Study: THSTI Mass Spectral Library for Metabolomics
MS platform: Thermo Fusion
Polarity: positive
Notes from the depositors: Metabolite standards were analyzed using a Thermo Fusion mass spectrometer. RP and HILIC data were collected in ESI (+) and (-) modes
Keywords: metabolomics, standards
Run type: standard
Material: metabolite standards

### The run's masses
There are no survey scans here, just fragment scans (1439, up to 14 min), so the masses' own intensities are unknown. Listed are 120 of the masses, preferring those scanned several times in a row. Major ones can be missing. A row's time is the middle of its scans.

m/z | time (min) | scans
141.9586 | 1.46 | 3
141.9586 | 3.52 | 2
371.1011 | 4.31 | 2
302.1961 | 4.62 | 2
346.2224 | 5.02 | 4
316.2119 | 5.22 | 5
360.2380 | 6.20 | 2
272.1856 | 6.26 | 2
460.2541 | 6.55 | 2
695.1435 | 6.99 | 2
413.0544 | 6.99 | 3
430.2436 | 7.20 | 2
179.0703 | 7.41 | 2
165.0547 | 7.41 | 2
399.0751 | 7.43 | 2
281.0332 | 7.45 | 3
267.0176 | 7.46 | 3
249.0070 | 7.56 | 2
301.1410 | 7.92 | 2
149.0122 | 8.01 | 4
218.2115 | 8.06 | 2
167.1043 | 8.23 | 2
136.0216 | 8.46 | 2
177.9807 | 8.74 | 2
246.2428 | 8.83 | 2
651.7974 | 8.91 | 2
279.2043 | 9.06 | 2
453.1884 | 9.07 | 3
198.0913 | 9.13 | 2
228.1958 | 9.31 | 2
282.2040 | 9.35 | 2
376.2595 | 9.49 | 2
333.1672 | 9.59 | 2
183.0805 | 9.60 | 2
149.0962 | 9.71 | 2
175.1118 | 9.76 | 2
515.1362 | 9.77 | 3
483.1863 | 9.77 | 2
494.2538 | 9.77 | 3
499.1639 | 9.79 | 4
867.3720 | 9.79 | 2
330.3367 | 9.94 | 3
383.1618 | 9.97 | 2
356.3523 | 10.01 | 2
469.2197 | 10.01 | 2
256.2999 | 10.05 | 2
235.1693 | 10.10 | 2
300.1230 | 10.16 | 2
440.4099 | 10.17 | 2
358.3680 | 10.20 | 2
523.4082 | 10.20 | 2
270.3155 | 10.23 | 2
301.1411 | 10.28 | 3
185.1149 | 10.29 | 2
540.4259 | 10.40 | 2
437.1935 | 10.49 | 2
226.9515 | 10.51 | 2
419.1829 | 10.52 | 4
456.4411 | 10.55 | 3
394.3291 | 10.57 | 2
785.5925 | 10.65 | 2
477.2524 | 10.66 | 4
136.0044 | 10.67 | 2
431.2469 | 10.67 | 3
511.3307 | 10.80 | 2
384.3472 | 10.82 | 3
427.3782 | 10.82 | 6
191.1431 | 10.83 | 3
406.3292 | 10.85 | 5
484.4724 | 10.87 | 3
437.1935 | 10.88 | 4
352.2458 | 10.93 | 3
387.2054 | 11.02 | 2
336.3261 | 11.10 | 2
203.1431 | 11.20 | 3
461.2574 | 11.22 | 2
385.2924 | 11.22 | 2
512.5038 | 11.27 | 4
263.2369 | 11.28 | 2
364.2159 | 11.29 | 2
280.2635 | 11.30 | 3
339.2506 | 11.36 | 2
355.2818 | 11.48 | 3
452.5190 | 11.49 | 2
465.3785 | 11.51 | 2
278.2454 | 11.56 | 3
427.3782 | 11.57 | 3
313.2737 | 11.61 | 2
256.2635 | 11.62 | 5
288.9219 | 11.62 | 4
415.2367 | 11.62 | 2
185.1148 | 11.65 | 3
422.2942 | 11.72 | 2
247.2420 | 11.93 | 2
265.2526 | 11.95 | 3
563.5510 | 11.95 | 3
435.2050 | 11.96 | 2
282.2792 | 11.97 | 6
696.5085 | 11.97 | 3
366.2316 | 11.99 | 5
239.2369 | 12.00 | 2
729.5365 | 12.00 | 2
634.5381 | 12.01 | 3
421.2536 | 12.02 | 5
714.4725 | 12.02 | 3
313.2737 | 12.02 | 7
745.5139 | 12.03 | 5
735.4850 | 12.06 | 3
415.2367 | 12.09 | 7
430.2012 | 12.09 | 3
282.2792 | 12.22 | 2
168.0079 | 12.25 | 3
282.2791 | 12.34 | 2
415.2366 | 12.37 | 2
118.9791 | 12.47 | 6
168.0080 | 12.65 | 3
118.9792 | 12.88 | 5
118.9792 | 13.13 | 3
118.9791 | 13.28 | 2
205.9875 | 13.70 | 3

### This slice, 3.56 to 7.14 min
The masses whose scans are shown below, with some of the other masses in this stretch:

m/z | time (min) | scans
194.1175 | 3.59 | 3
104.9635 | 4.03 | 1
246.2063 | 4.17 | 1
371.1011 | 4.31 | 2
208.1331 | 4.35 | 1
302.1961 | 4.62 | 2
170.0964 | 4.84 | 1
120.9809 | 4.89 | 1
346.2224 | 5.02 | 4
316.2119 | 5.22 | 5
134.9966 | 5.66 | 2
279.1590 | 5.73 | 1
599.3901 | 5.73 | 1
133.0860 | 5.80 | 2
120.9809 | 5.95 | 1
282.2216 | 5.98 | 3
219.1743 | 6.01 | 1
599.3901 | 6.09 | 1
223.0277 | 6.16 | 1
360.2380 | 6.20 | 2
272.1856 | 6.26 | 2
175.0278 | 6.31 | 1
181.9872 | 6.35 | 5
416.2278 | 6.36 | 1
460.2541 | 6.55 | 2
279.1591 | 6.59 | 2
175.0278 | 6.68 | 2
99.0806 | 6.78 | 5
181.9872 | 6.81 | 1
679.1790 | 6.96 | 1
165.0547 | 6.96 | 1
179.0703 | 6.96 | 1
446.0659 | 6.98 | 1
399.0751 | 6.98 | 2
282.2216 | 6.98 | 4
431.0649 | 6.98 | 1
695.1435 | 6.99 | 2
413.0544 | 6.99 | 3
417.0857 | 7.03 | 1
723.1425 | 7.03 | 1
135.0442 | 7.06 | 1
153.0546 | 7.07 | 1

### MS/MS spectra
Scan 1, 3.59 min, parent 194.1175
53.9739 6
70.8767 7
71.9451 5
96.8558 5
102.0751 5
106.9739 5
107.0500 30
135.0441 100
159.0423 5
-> Composition C11H16NO2+; not identified further.

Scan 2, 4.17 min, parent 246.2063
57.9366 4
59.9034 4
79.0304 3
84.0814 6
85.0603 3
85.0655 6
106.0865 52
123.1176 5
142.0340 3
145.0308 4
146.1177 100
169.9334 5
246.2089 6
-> C13H28NO3+; most likely C13H27NO3 as [M+H]+. No structure assigned.
Chance of each structure for C13H27NO3 [M+H]+:
- 0.17 CC1(C)CC(O)CC(C)(C)N1CCOCCO (in silico)
- 0.09 CC(C)(O)CON1C(C)(C)CC(O)CC1(C)C
- 0.74 not listed

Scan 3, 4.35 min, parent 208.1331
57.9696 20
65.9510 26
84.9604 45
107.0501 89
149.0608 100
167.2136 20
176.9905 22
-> Composition C12H18NO2+; not identified further.

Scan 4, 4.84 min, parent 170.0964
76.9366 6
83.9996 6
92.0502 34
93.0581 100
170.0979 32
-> Composition C12H12N+; not identified further.

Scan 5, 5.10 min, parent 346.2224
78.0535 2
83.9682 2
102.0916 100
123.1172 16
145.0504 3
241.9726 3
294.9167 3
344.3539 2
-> C17H32NO6+; most likely C17H31NO6 as [M+H]+. No structure assigned.
Chance of each structure for C17H31NO6 [M+H]+:
- 0.16 CC1(C)CC(OC(=O)CCC(=O)OCCO)CC(C)(C)N1CCO (in silico)
- 0.05 CC1(C)CC(OCCOC(=O)CCC(=O)O)CC(C)(C)N1CCO (in silico)
- 0.79 not listed

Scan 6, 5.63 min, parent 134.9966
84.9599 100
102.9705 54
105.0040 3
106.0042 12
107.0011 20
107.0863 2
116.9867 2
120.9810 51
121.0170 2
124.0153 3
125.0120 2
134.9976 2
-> Reads as metal adduct ion.

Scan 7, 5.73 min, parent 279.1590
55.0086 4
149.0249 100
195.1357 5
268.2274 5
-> C16H23O4+; most likely C16H22O4 as [M+H]+. No structure assigned. Some main peaks are unassigned, so the spectrum may be mixed.

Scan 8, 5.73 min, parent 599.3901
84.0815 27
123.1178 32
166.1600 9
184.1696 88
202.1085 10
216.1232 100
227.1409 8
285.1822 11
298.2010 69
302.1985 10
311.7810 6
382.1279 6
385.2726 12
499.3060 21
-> Best ion formula, uncertain: C31H55N2O9+.

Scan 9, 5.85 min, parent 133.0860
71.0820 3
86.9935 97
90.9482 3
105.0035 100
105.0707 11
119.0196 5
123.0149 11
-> Best ion formula, uncertain: C6H13O3+. Some main peaks are unassigned, so the spectrum may be mixed.

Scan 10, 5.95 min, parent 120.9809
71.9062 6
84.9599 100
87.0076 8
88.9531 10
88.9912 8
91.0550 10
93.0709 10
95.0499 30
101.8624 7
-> Reads as inorganic or metal-containing ion.

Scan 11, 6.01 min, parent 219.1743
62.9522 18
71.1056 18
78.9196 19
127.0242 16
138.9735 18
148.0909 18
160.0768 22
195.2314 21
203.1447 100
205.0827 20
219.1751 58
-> Composition C15H23O+; not identified further. A better scan would help confirm this. Some main peaks are unassigned, so the spectrum may be mixed.

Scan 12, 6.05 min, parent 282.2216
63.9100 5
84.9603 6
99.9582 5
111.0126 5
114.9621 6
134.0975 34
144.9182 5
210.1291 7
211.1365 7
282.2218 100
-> C20H28N+; most likely C20H27N as [M+H]+. No structure assigned. A better scan would help confirm this.

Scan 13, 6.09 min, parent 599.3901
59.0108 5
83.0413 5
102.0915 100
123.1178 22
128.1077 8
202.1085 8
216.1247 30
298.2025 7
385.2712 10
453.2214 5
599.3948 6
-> Fragments with one fitting formula: 128.1077 C7H14NO+, 102.0915 C5H12NO+.

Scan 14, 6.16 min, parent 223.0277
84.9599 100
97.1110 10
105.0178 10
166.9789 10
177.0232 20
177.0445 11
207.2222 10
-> Probably not a sample metabolite as such: calcium adduct ion, CaC9H11O4+.

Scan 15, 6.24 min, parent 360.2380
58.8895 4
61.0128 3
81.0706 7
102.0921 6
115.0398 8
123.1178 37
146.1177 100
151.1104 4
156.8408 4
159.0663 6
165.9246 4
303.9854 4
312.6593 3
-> C18H34NO6+; most likely C18H33NO6 as [M+H]+. No structure assigned.
Chance of each structure for C18H33NO6 [M+H]+:
- 0.04 COC(=O)CCC(=O)OC1CC(C)(C)N(OCC(C)(C)O)C(C)(C)C1
- 0.03 CC(C)(O)CON1C(C)(C)CC(OC(=O)CCCC(=O)O)CC1(C)C
- 0.03 CC1(C)CC(O)CC(C)(C)N1CCOCCOC(=O)CCCC(=O)O (in silico)
- 0.90 not listed

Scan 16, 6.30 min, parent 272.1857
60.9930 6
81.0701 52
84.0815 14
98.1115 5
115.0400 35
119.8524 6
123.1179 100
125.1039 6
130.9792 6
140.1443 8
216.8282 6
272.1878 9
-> Tentatively COC(=O)CCC(=O)OC1CC(C)(C)NC(C)(C)C1 or a related isomer (C14H25NO4, [M+H]+).
Chance of each structure for C14H25NO4 [M+H]+:
- 0.38 COC(=O)CCC(=O)OC1CC(C)(C)NC(C)(C)C1
- 0.37 CC1(C)CC(OC(=O)CCCC(=O)O)CC(C)(C)N1
- 0.25 not listed

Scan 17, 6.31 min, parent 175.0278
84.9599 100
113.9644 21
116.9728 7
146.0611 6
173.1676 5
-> Reads as inorganic or metal-containing ion. A better scan would help confirm this.

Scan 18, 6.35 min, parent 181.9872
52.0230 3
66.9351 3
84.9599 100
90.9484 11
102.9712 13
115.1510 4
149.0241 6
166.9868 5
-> Reads as inorganic or metal-containing ion. A better scan would help confirm this.

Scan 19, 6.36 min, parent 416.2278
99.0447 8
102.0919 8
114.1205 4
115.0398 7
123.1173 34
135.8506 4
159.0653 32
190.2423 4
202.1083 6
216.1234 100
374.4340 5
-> C20H34NO8+; most likely C20H33NO8 as [M+H]+. No structure assigned.
Chance of each structure for C20H33NO8 [M+H]+:
- 0.13 COC(=O)CCC(=O)OCCN1C(C)(C)CC(OC(=O)CCC(=O)O)CC1(C)C (in silico)
- 0.87 not listed

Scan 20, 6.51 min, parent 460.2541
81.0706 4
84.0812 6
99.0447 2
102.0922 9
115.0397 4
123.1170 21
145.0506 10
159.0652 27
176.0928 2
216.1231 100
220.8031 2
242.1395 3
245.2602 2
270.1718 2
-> Best ion formula, uncertain: C22H38NO9+.

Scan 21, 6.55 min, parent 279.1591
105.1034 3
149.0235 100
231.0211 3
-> C16H23O4+; most likely C16H22O4 as [M+H]+. No structure assigned.
Chance of each structure for C16H22O4 [M+H]+:
- 0.30 Dibutyl phthalate, CCCCOC(=O)c1ccccc1C(=O)OCCCC
- 0.04 Octyl hydrogen phthalate, CCCCCCCCOC(=O)c1ccccc1C(=O)O
- 0.04 Diisobutyl phthalate, CC(C)COC(=O)c1ccccc1C(=O)OCC(C)C
- 0.62 not listed

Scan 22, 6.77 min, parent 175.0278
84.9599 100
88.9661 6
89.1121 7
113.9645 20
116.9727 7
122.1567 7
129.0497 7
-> Reads as inorganic or metal-containing ion. A better scan would help confirm this.

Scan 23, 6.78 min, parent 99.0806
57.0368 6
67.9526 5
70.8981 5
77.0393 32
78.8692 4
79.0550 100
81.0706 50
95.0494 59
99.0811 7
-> C6H11O+; most likely C6H10O as [M+H]+. No structure assigned.

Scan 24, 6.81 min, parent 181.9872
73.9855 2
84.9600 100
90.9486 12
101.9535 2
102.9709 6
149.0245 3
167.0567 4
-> Reads as inorganic or metal-containing ion. A better scan would help confirm this.

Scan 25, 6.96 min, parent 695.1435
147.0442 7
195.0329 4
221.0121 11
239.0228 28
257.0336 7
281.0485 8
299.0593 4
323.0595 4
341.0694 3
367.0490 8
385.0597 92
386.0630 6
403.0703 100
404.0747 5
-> Ranked ion formulas (unconfirmed): C34H31O14S+, score 0.44.

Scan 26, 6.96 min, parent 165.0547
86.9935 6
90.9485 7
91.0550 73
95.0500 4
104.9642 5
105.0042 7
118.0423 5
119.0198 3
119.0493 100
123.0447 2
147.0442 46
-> Composition C9H9O3+; not identified further. Class: Cinnamic acids and derivatives.

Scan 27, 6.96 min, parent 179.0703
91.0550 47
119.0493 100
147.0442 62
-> [M+H]+ of C10H10O3; best candidate, uncertain: Methyl 4-hydroxycinnamate, COC(=O)C=Cc1ccc(O)cc1.
Chance of each structure for C10H10O3 [M+H]+:
- 0.68 Methyl 4-hydroxycinnamate, COC(=O)C=Cc1ccc(O)cc1
- 0.32 not listed

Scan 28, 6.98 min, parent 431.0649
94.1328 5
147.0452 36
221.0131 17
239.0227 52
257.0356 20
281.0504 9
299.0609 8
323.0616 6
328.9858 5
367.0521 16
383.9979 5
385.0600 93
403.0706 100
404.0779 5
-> Neutral losses: CO to 403.0706, CH2O2 to 385.0600.

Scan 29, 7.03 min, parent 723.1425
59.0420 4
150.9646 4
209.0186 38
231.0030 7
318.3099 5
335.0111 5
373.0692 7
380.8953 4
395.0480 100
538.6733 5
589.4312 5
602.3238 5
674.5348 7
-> Ranked ion formulas (unconfirmed): C26H38NaO18P2+, score 0.59. The first would be C26H38O18P2 as [M+Na]+.

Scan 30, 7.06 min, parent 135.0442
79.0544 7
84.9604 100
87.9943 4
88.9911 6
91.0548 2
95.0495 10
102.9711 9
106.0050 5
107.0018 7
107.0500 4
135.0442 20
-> Probably not a sample metabolite as such: calcium adduct ion, CaC2H11N2O2+.

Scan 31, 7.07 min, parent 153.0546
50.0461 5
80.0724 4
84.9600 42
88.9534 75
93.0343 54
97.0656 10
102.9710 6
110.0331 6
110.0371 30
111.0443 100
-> C8H9O3+; most likely C8H8O3 as [M+H]+. No structure assigned.
Chance of each structure for C8H8O3 [M+H]+:
- 0.10 Vanillin, COc1cc(C=O)ccc1O
- 0.05 Ortho-Vanillin, COc1cccc(C=O)c1O
- 0.04 3',4'-Dihydroxyacetophenone, CC(=O)c1ccc(O)c(O)c1
- 0.81 not listed

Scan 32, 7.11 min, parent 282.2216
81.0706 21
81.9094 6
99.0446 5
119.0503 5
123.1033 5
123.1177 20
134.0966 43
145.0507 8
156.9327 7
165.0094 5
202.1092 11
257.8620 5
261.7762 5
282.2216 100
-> C20H28N+; most likely C20H27N as [M+H]+. No structure assigned. A better scan would help confirm this.
Chance of each structure for C20H27N [M+H]+:
- 0.16 DBDPA, CC(C)(C)c1ccc(Nc2ccc(C(C)(C)C)cc2)cc1
- 0.84 not listed

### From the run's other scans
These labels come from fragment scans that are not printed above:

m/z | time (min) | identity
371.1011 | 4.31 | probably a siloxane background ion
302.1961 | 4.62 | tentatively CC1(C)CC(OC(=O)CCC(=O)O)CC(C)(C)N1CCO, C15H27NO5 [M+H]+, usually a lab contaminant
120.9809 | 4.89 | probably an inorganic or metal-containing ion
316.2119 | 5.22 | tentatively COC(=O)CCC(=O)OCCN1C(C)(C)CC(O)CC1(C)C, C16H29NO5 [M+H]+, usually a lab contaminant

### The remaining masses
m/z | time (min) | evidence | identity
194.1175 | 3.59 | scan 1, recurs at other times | C11H16NO2+ (perhaps background, or a peak's tail)
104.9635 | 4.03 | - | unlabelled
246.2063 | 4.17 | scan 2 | probably C13H27NO3 [M+H]+
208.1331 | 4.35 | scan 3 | C12H18NO2+
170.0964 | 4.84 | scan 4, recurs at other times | C12H12N+ (perhaps background, or a peak's tail)
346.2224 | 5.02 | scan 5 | probably C17H31NO6 [M+H]+
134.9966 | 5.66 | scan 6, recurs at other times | probably a metal adduct ion (perhaps background, or a peak's tail)
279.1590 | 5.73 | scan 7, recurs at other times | probably C16H22O4 [M+H]+ (the spectrum may be mixed) (perhaps background, or a peak's tail)
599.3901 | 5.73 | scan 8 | tentatively C31H55N2O9+
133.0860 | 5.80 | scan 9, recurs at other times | tentatively C6H13O3+ (the spectrum may be mixed) (perhaps background, or a peak's tail)
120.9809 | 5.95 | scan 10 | probably an inorganic or metal-containing ion
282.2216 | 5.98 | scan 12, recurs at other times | probably C20H27N [M+H]+ (perhaps background, or a peak's tail)
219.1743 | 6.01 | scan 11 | probably C15H23O+ (the spectrum may be mixed)
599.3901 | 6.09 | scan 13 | unlabelled
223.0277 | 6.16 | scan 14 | probably a calcium adduct ion
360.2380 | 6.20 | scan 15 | probably C18H33NO6 [M+H]+
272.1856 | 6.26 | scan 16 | tentatively COC(=O)CCC(=O)OC1CC(C)(C)NC(C)(C)C1 or an isomer, C14H25NO4 [M+H]+, usually a lab contaminant
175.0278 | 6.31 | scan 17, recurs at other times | probably an inorganic or metal-containing ion (perhaps background, or a peak's tail)
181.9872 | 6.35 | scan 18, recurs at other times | probably an inorganic or metal-containing ion (perhaps background, or a peak's tail)
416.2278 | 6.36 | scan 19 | probably C20H33NO8 [M+H]+
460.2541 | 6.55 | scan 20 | tentatively C22H38NO9+
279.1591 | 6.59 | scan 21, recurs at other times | probably C16H22O4 [M+H]+ (perhaps background, or a peak's tail)
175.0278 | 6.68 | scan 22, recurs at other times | probably an inorganic or metal-containing ion (perhaps background, or a peak's tail)
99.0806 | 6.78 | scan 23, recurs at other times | probably C6H10O [M+H]+ (perhaps background, or a peak's tail)
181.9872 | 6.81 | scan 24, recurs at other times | probably an inorganic or metal-containing ion (perhaps background, or a peak's tail)
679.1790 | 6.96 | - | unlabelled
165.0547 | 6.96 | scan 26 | C9H9O3+
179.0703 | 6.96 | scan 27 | tentatively Methyl 4-hydroxycinnamate, C10H10O3 [M+H]+
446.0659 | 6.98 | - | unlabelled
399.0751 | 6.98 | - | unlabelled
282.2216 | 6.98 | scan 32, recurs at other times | probably C20H27N [M+H]+ (perhaps background, or a peak's tail)
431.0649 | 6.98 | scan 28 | unlabelled
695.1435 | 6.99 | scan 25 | unlabelled
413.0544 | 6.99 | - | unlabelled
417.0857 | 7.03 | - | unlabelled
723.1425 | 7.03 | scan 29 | unlabelled
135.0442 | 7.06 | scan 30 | probably a calcium adduct ion
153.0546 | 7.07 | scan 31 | probably C8H8O3 [M+H]+